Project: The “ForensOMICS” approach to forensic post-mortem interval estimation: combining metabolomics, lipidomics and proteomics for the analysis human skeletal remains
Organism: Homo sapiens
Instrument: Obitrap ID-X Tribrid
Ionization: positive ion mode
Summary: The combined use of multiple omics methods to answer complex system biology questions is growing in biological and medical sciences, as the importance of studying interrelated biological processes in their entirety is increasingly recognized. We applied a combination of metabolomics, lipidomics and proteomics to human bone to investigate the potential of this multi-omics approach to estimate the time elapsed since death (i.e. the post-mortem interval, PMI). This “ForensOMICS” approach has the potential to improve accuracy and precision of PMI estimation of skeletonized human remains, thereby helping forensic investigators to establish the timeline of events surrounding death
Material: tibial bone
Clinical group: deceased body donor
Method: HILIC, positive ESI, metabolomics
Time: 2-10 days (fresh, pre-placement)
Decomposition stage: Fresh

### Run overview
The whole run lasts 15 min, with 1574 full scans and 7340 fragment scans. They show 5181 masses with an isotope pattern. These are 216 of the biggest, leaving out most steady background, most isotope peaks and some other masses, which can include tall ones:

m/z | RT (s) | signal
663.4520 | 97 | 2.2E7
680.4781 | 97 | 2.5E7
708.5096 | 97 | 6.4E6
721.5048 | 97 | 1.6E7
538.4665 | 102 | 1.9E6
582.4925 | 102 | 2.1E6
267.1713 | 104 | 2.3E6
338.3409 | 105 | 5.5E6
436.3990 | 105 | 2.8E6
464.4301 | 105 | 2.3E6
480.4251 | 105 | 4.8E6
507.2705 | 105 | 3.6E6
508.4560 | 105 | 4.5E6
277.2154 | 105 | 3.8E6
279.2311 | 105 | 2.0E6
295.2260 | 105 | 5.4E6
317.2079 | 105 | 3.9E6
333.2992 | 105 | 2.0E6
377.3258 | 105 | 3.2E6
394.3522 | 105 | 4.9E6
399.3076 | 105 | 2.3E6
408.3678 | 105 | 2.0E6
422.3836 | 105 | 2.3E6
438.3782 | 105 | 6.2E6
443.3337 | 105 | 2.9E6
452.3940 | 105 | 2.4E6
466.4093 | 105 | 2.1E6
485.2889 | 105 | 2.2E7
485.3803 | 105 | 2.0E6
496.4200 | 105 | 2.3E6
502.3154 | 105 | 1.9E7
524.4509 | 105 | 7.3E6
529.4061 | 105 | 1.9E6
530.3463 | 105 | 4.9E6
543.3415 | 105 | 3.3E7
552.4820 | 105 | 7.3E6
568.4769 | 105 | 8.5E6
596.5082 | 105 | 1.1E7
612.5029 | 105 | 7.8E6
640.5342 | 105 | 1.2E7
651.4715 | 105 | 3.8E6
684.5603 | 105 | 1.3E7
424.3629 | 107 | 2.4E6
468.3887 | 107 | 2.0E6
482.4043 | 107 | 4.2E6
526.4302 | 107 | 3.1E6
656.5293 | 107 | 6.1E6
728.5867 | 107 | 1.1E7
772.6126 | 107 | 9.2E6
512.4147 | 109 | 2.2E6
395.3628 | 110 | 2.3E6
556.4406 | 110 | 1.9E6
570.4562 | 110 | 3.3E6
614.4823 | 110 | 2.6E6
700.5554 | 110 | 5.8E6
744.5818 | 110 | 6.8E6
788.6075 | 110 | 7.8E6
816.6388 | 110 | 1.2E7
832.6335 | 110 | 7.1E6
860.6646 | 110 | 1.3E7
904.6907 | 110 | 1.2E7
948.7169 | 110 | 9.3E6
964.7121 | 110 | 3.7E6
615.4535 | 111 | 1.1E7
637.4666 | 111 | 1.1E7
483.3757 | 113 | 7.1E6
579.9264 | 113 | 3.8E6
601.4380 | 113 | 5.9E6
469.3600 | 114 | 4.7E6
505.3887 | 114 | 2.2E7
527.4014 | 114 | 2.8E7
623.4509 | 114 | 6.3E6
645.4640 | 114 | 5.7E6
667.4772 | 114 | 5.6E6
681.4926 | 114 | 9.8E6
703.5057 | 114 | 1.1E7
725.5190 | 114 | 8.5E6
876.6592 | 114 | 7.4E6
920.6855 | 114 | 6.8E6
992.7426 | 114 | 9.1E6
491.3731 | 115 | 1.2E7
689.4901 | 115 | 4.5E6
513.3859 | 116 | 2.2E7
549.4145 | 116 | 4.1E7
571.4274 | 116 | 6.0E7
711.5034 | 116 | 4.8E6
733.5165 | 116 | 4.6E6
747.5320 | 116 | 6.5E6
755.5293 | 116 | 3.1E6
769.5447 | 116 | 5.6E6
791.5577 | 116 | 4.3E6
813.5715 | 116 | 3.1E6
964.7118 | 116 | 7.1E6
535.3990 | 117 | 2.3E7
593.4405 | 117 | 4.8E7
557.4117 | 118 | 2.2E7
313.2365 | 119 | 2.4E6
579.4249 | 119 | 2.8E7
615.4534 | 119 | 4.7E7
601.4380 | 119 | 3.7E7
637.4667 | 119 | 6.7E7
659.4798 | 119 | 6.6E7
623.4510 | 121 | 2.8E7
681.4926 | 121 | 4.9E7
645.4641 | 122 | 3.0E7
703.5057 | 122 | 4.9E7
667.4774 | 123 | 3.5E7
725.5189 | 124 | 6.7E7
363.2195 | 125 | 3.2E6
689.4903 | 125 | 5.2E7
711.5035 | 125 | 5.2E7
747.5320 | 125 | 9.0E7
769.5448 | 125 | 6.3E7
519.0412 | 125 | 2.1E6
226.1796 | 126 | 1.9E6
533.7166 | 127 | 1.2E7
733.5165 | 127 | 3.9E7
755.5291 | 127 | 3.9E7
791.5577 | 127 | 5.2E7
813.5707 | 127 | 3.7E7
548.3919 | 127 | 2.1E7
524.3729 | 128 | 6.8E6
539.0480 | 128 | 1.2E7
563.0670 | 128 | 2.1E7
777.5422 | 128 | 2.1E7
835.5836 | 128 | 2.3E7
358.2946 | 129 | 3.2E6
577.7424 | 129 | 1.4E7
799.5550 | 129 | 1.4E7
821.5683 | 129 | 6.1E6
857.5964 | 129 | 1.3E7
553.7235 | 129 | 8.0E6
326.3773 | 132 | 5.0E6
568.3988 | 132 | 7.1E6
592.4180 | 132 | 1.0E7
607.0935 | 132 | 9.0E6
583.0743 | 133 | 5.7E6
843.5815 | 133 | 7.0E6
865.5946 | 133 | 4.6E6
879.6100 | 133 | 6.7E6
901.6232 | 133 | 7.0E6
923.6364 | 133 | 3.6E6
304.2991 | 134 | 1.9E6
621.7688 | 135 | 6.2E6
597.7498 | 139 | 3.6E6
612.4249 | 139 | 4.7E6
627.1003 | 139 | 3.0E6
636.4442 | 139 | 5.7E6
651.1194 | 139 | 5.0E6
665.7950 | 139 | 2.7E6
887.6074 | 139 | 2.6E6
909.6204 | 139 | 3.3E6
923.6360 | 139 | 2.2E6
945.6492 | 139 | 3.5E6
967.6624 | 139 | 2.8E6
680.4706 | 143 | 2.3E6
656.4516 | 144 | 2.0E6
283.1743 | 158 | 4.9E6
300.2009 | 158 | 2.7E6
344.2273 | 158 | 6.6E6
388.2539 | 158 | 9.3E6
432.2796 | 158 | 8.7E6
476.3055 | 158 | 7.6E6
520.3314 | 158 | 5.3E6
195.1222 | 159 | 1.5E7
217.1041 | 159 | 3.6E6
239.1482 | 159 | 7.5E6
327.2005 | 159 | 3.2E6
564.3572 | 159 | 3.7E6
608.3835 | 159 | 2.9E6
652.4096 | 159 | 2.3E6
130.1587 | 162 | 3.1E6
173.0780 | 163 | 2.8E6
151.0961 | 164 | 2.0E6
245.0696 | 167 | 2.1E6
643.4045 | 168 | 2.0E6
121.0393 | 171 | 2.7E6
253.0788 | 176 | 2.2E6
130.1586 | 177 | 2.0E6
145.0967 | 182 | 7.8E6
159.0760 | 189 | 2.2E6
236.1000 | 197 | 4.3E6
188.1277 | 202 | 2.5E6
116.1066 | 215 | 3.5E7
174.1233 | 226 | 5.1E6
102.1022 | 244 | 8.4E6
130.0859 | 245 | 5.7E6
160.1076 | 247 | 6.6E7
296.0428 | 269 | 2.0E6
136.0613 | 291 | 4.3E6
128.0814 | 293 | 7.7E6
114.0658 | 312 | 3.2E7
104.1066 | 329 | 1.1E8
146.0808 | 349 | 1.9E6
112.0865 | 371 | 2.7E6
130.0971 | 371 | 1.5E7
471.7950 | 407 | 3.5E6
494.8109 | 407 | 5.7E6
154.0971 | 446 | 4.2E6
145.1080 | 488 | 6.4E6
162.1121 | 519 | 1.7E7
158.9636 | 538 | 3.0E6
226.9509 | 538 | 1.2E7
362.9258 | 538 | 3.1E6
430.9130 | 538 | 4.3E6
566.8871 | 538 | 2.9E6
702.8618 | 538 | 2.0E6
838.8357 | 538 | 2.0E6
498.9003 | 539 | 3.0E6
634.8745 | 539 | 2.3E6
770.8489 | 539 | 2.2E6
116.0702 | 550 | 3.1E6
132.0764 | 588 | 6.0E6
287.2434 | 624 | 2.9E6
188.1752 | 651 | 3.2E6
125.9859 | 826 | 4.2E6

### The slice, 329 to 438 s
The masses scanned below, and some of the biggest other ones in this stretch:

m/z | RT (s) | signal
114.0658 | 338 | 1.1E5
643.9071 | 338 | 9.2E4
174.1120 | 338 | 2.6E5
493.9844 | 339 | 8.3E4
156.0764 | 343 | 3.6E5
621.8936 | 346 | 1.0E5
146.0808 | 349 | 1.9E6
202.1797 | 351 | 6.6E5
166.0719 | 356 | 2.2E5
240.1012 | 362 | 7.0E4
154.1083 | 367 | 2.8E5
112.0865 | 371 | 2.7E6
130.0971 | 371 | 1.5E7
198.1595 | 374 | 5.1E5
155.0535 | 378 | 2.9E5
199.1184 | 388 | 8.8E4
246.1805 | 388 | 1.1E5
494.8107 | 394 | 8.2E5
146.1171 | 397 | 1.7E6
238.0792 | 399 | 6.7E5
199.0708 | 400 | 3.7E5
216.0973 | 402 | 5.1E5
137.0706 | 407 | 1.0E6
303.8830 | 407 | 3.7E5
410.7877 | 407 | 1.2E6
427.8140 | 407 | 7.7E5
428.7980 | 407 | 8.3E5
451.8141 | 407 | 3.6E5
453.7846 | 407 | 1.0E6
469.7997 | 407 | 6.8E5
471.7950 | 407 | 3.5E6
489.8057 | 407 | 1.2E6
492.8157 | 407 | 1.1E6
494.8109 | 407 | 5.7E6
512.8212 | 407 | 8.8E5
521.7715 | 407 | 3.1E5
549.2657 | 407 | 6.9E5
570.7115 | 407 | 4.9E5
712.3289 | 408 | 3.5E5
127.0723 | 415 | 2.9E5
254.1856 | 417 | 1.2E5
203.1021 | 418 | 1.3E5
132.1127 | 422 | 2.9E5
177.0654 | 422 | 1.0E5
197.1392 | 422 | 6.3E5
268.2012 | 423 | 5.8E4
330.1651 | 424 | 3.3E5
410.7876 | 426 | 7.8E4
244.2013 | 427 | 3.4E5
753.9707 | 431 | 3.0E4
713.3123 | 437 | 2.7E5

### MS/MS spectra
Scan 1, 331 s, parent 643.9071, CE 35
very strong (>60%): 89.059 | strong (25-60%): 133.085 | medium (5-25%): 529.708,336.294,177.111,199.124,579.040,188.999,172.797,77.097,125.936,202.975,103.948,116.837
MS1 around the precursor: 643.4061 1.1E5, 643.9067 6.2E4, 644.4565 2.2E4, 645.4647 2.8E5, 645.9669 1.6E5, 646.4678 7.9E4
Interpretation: Unknown. The spectrum may be mixed.

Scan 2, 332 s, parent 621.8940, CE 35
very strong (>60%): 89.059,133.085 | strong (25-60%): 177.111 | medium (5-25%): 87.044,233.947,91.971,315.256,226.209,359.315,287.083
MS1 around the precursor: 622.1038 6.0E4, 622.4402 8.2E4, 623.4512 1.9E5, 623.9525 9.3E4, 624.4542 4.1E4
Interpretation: Unassigned.

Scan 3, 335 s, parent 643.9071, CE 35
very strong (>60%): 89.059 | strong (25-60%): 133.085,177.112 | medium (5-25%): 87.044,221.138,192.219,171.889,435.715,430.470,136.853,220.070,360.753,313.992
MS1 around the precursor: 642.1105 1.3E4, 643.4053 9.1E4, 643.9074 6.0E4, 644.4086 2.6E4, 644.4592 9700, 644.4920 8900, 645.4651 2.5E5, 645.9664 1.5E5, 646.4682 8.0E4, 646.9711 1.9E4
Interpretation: Unassigned. The spectrum may be mixed.

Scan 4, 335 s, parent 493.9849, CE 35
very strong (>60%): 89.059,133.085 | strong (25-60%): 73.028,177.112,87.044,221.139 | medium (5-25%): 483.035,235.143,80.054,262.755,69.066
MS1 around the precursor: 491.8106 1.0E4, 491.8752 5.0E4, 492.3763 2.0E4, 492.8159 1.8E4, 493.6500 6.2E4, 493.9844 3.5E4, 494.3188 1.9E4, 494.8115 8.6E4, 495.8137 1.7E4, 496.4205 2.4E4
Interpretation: Unassigned. The spectrum may be mixed.

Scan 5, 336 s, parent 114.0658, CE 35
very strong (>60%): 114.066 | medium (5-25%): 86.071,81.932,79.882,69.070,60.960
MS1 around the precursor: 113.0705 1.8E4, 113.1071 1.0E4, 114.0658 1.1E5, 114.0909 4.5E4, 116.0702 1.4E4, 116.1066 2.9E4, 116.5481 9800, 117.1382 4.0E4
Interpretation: C4H8N3O+; most likely C4H7N3O as [M+H]+. No structure assigned.

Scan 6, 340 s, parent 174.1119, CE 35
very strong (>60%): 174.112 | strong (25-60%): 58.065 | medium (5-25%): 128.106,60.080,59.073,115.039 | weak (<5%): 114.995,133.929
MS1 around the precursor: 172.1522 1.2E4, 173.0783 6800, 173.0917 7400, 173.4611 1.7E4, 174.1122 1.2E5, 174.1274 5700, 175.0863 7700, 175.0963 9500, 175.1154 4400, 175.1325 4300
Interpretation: Ion formula C8H16NO3+; adduct and structure open. Confidence 0.99.
Candidates, with the chance of each: 5-oxo-2-(trimethylazaniumyl)pentanoate, C[N+](C)(C)C(CCC=O)C(=O)[O-] as [M+H]+, p=0.08 | C[N+](C)(C)CC(=O)CCC(=O)O as [M]+ (in silico), p=0.03 | none of these, p=0.89
Peaks: 174.112 = C8H16NO3+ (precursor) | 128.106 = C7H14NO+ | 115.039 = C5H7O3+ | 60.080 = C3H10N+ | 58.065 = C3H8N+

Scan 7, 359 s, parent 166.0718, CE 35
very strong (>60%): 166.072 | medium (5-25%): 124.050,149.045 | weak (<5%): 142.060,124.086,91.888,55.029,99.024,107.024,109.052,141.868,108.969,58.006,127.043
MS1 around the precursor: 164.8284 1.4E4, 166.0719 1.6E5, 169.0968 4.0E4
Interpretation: C6H8N5O+; most likely C6H7N5O as [M+H]+. No structure assigned. Confidence 0.93.
Candidates for C6H7N5O [M+H]+, with the chance of each: 7-MeG, Cn1cnc2nc(N)nc(O)c21, p=0.47 | 9-Methylguanine, Cn1cnc2c(O)nc(N)nc21, p=0.09 | none of these, p=0.44
Peaks: 166.072 = C6H8N5O+ (precursor) | 149.045 = C6H5N4O+ | 124.050 = C5H6N3O+ | 107.024 = C5H3N2O+ | 55.029 = C2H3N2+

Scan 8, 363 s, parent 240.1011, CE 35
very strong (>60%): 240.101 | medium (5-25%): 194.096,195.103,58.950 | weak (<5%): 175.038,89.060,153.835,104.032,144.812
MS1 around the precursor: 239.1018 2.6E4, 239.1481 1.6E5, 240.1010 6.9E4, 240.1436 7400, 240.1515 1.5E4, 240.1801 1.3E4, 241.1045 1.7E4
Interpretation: Tentative composition C15H14NO2+. Confidence 0.74.
Peaks: 240.101 = C15H14NO2+ (precursor) | 195.103 = C14H13N+• | 194.096 = C14H12N+

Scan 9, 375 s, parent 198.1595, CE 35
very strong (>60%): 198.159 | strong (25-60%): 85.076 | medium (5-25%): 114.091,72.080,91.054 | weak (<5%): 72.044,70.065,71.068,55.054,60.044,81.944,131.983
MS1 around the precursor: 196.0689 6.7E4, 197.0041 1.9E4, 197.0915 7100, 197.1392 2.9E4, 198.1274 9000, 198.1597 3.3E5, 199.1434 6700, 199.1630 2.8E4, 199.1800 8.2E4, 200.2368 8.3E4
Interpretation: C10H20N3O+; most likely C10H19N3O as [M+H]+. No structure assigned. Confidence 0.73.
Peaks: 198.159 = C10H20N3O+ (precursor) | 114.091 = C6H12NO+ | 91.054 = C7H7+ | 85.076 = C4H9N2+ | 72.080 = C4H10N+ | 72.044 = C3H6NO+ | 70.065 = C4H8N+ | 55.054 = C4H7+

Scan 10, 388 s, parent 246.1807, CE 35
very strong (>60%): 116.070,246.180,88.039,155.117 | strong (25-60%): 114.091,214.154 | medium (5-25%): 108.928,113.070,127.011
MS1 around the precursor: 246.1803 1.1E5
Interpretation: Tentative composition C11H24N3O3+. Confidence 0.86.
Peaks: 246.180 = C11H24N3O3+ (precursor) | 214.154 = C10H20N3O2+ | 155.117 = C8H15N2O+ | 116.070 = C5H10NO2+ | 114.091 = C6H12NO+ | 113.070 = C5H9N2O+ | 88.039 = C3H6NO2+

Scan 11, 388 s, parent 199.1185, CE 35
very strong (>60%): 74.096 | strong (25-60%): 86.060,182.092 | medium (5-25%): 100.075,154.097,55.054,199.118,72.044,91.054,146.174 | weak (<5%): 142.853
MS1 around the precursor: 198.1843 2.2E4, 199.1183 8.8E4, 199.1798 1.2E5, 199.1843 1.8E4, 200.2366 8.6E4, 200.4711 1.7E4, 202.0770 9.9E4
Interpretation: Ion formula C8H15N4O2+; adduct and structure open. Confidence 0.95.
Peaks: 199.118 = C8H15N4O2+ (precursor) | 182.092 = C8H12N3O2+ | 154.097 = C7H12N3O+ | 100.075 = C5H10NO+ | 86.060 = C4H8NO+ | 74.096 = C4H12N+ | 72.044 = C3H6NO+ | 55.054 = C4H7+

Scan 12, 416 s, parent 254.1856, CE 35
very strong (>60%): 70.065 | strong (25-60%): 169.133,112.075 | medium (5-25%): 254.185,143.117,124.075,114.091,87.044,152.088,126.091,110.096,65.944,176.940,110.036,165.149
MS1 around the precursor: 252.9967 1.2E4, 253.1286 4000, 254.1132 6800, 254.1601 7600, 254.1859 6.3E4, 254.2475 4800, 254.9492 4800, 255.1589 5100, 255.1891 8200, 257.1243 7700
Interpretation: Tentative composition C13H24N3O2+. Confidence 0.78.
Peaks: 254.185 = C13H24N3O2+ (precursor) | 169.133 = C9H17N2O+ | 143.117 = C7H15N2O+ | 126.091 = C7H12NO+ | 124.075 = C7H10NO+ | 114.091 = C6H12NO+ | 112.075 = C6H10NO+ | 110.096 = C7H12N+ | 87.044 = C4H7O2+ | 70.065 = C4H8N+

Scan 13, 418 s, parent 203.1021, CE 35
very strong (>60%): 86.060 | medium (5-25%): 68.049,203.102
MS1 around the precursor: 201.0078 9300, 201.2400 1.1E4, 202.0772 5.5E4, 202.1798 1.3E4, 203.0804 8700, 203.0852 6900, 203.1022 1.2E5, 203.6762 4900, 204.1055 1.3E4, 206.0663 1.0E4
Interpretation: Ion formula C8H15N2O4+; adduct and structure open. Confidence 0.93. Class: Carboxylic acids and derivatives.
Peaks: 203.102 = C8H15N2O4+ (precursor) | 86.060 = C4H8NO+ | 68.049 = C4H6N+

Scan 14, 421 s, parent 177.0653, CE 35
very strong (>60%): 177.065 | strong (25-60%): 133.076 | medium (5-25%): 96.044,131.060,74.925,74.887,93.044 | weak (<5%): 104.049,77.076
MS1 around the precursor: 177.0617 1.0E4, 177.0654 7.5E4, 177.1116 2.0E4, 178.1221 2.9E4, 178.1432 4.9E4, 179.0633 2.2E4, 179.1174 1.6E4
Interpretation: C9H9N2O2+; most likely C9H8N2O2 as [M+H]+. No structure assigned. Confidence 0.91.
Peaks: 177.065 = C9H9N2O2+ (precursor) | 133.076 = C8H9N2+ | 131.060 = C8H7N2+ | 104.049 = C7H6N+ | 96.044 = C5H6NO+ | 93.044 = C5H5N2+

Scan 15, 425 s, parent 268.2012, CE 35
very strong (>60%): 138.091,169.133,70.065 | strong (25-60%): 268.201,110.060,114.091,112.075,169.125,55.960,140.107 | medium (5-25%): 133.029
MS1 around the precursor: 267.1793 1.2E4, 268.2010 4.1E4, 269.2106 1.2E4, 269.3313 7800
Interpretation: C14H26N3O2+; most likely C14H25N3O2 as [M+H]+. No structure assigned. Confidence 0.86.
Peaks: 268.201 = C14H26N3O2+ (precursor) | 169.133 = C9H17N2O+ | 140.107 = C8H14NO+ | 138.091 = C8H12NO+ | 114.091 = C6H12NO+ | 112.075 = C6H10NO+ | 110.060 = C6H8NO+ | 70.065 = C4H8N+

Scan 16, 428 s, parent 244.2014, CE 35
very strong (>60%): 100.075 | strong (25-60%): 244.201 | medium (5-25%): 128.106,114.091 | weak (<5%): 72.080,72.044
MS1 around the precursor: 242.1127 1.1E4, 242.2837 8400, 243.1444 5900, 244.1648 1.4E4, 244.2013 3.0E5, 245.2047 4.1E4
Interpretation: C12H26N3O2+; most likely C12H25N3O2 as [M+H]+. No structure assigned. Confidence 0.92. Class: Carboxylic acids and derivatives.
Candidates for C12H25N3O2 [M+H]+, with the chance of each: CCC(=O)NCCCCNCCCNC(C)=O (in silico), p=0.11 | CCC(=O)NCCCNCCCCNC(C)=O (in silico), p=0.05 | none of these, p=0.84
Peaks: 244.201 = C12H26N3O2+ (precursor) | 128.106 = C7H14NO+ | 114.091 = C6H12NO+ | 100.075 = C5H10NO+ | 72.080 = C4H10N+ | 72.044 = C3H6NO+

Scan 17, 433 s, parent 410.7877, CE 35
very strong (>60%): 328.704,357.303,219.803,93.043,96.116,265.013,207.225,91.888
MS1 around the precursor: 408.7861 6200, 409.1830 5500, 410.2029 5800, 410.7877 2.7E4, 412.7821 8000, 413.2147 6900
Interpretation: Reads as inorganic or metal-containing ion. This scan alone may not settle the call. Confidence 0.78.

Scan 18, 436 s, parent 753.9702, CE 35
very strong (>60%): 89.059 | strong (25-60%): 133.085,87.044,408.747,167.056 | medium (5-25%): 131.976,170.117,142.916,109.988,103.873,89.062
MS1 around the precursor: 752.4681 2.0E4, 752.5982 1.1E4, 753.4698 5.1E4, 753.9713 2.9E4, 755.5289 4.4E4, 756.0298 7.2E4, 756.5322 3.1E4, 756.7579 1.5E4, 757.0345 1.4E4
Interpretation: Not annotated. The spectrum may be mixed.

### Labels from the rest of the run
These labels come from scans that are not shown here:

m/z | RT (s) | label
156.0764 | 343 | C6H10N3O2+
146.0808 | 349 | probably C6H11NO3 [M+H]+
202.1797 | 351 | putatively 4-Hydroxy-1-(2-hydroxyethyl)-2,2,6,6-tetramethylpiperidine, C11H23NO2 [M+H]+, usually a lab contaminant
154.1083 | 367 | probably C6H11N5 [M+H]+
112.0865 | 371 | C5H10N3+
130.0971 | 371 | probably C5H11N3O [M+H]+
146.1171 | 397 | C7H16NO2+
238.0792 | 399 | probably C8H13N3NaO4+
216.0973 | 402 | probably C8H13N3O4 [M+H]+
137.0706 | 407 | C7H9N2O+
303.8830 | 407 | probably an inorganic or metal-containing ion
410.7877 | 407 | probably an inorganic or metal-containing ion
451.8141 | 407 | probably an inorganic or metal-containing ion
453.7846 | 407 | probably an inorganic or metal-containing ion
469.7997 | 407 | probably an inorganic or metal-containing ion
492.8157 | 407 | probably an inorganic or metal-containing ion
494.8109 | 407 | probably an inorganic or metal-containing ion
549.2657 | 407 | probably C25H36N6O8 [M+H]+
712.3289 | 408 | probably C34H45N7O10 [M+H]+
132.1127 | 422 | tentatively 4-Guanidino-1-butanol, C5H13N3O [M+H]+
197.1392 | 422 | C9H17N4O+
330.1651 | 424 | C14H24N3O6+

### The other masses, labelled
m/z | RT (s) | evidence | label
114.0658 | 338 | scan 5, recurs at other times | probably C4H7N3O [M+H]+ (perhaps background, or a peak's tail)
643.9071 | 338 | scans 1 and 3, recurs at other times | unknown (perhaps background, or a peak's tail)
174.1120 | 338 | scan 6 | C8H16NO3+
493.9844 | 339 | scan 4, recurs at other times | unknown (perhaps background, or a peak's tail)
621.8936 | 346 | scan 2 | unknown
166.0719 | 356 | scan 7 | probably C6H7N5O [M+H]+
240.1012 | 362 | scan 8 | tentatively C15H14NO2+
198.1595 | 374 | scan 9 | probably C10H19N3O [M+H]+
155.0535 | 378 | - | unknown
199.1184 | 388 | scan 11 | C8H15N4O2+
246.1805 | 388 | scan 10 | tentatively C11H24N3O3+
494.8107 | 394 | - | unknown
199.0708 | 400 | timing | probably [M+H-NH3]+ of the molecule that gives 216.0973 (C8H13N3O4)
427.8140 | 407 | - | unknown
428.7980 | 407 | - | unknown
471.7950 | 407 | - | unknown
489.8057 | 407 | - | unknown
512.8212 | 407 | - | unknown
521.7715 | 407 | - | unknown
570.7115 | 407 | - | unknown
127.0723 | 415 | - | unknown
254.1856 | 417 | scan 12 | tentatively C13H24N3O2+
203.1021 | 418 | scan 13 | C8H15N2O4+
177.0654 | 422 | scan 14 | probably C9H8N2O2 [M+H]+
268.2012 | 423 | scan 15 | probably C14H25N3O2 [M+H]+
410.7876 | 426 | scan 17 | probably an inorganic or metal-containing ion
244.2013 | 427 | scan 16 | probably C12H25N3O2 [M+H]+
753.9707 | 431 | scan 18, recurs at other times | unknown (perhaps background, or a peak's tail)
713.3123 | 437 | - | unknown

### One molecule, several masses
- At 402 s, 2 masses probably come from one molecule, C8H13N3O4: 216.0973 [M+H]+ and 199.0708 [M+H-NH3]+.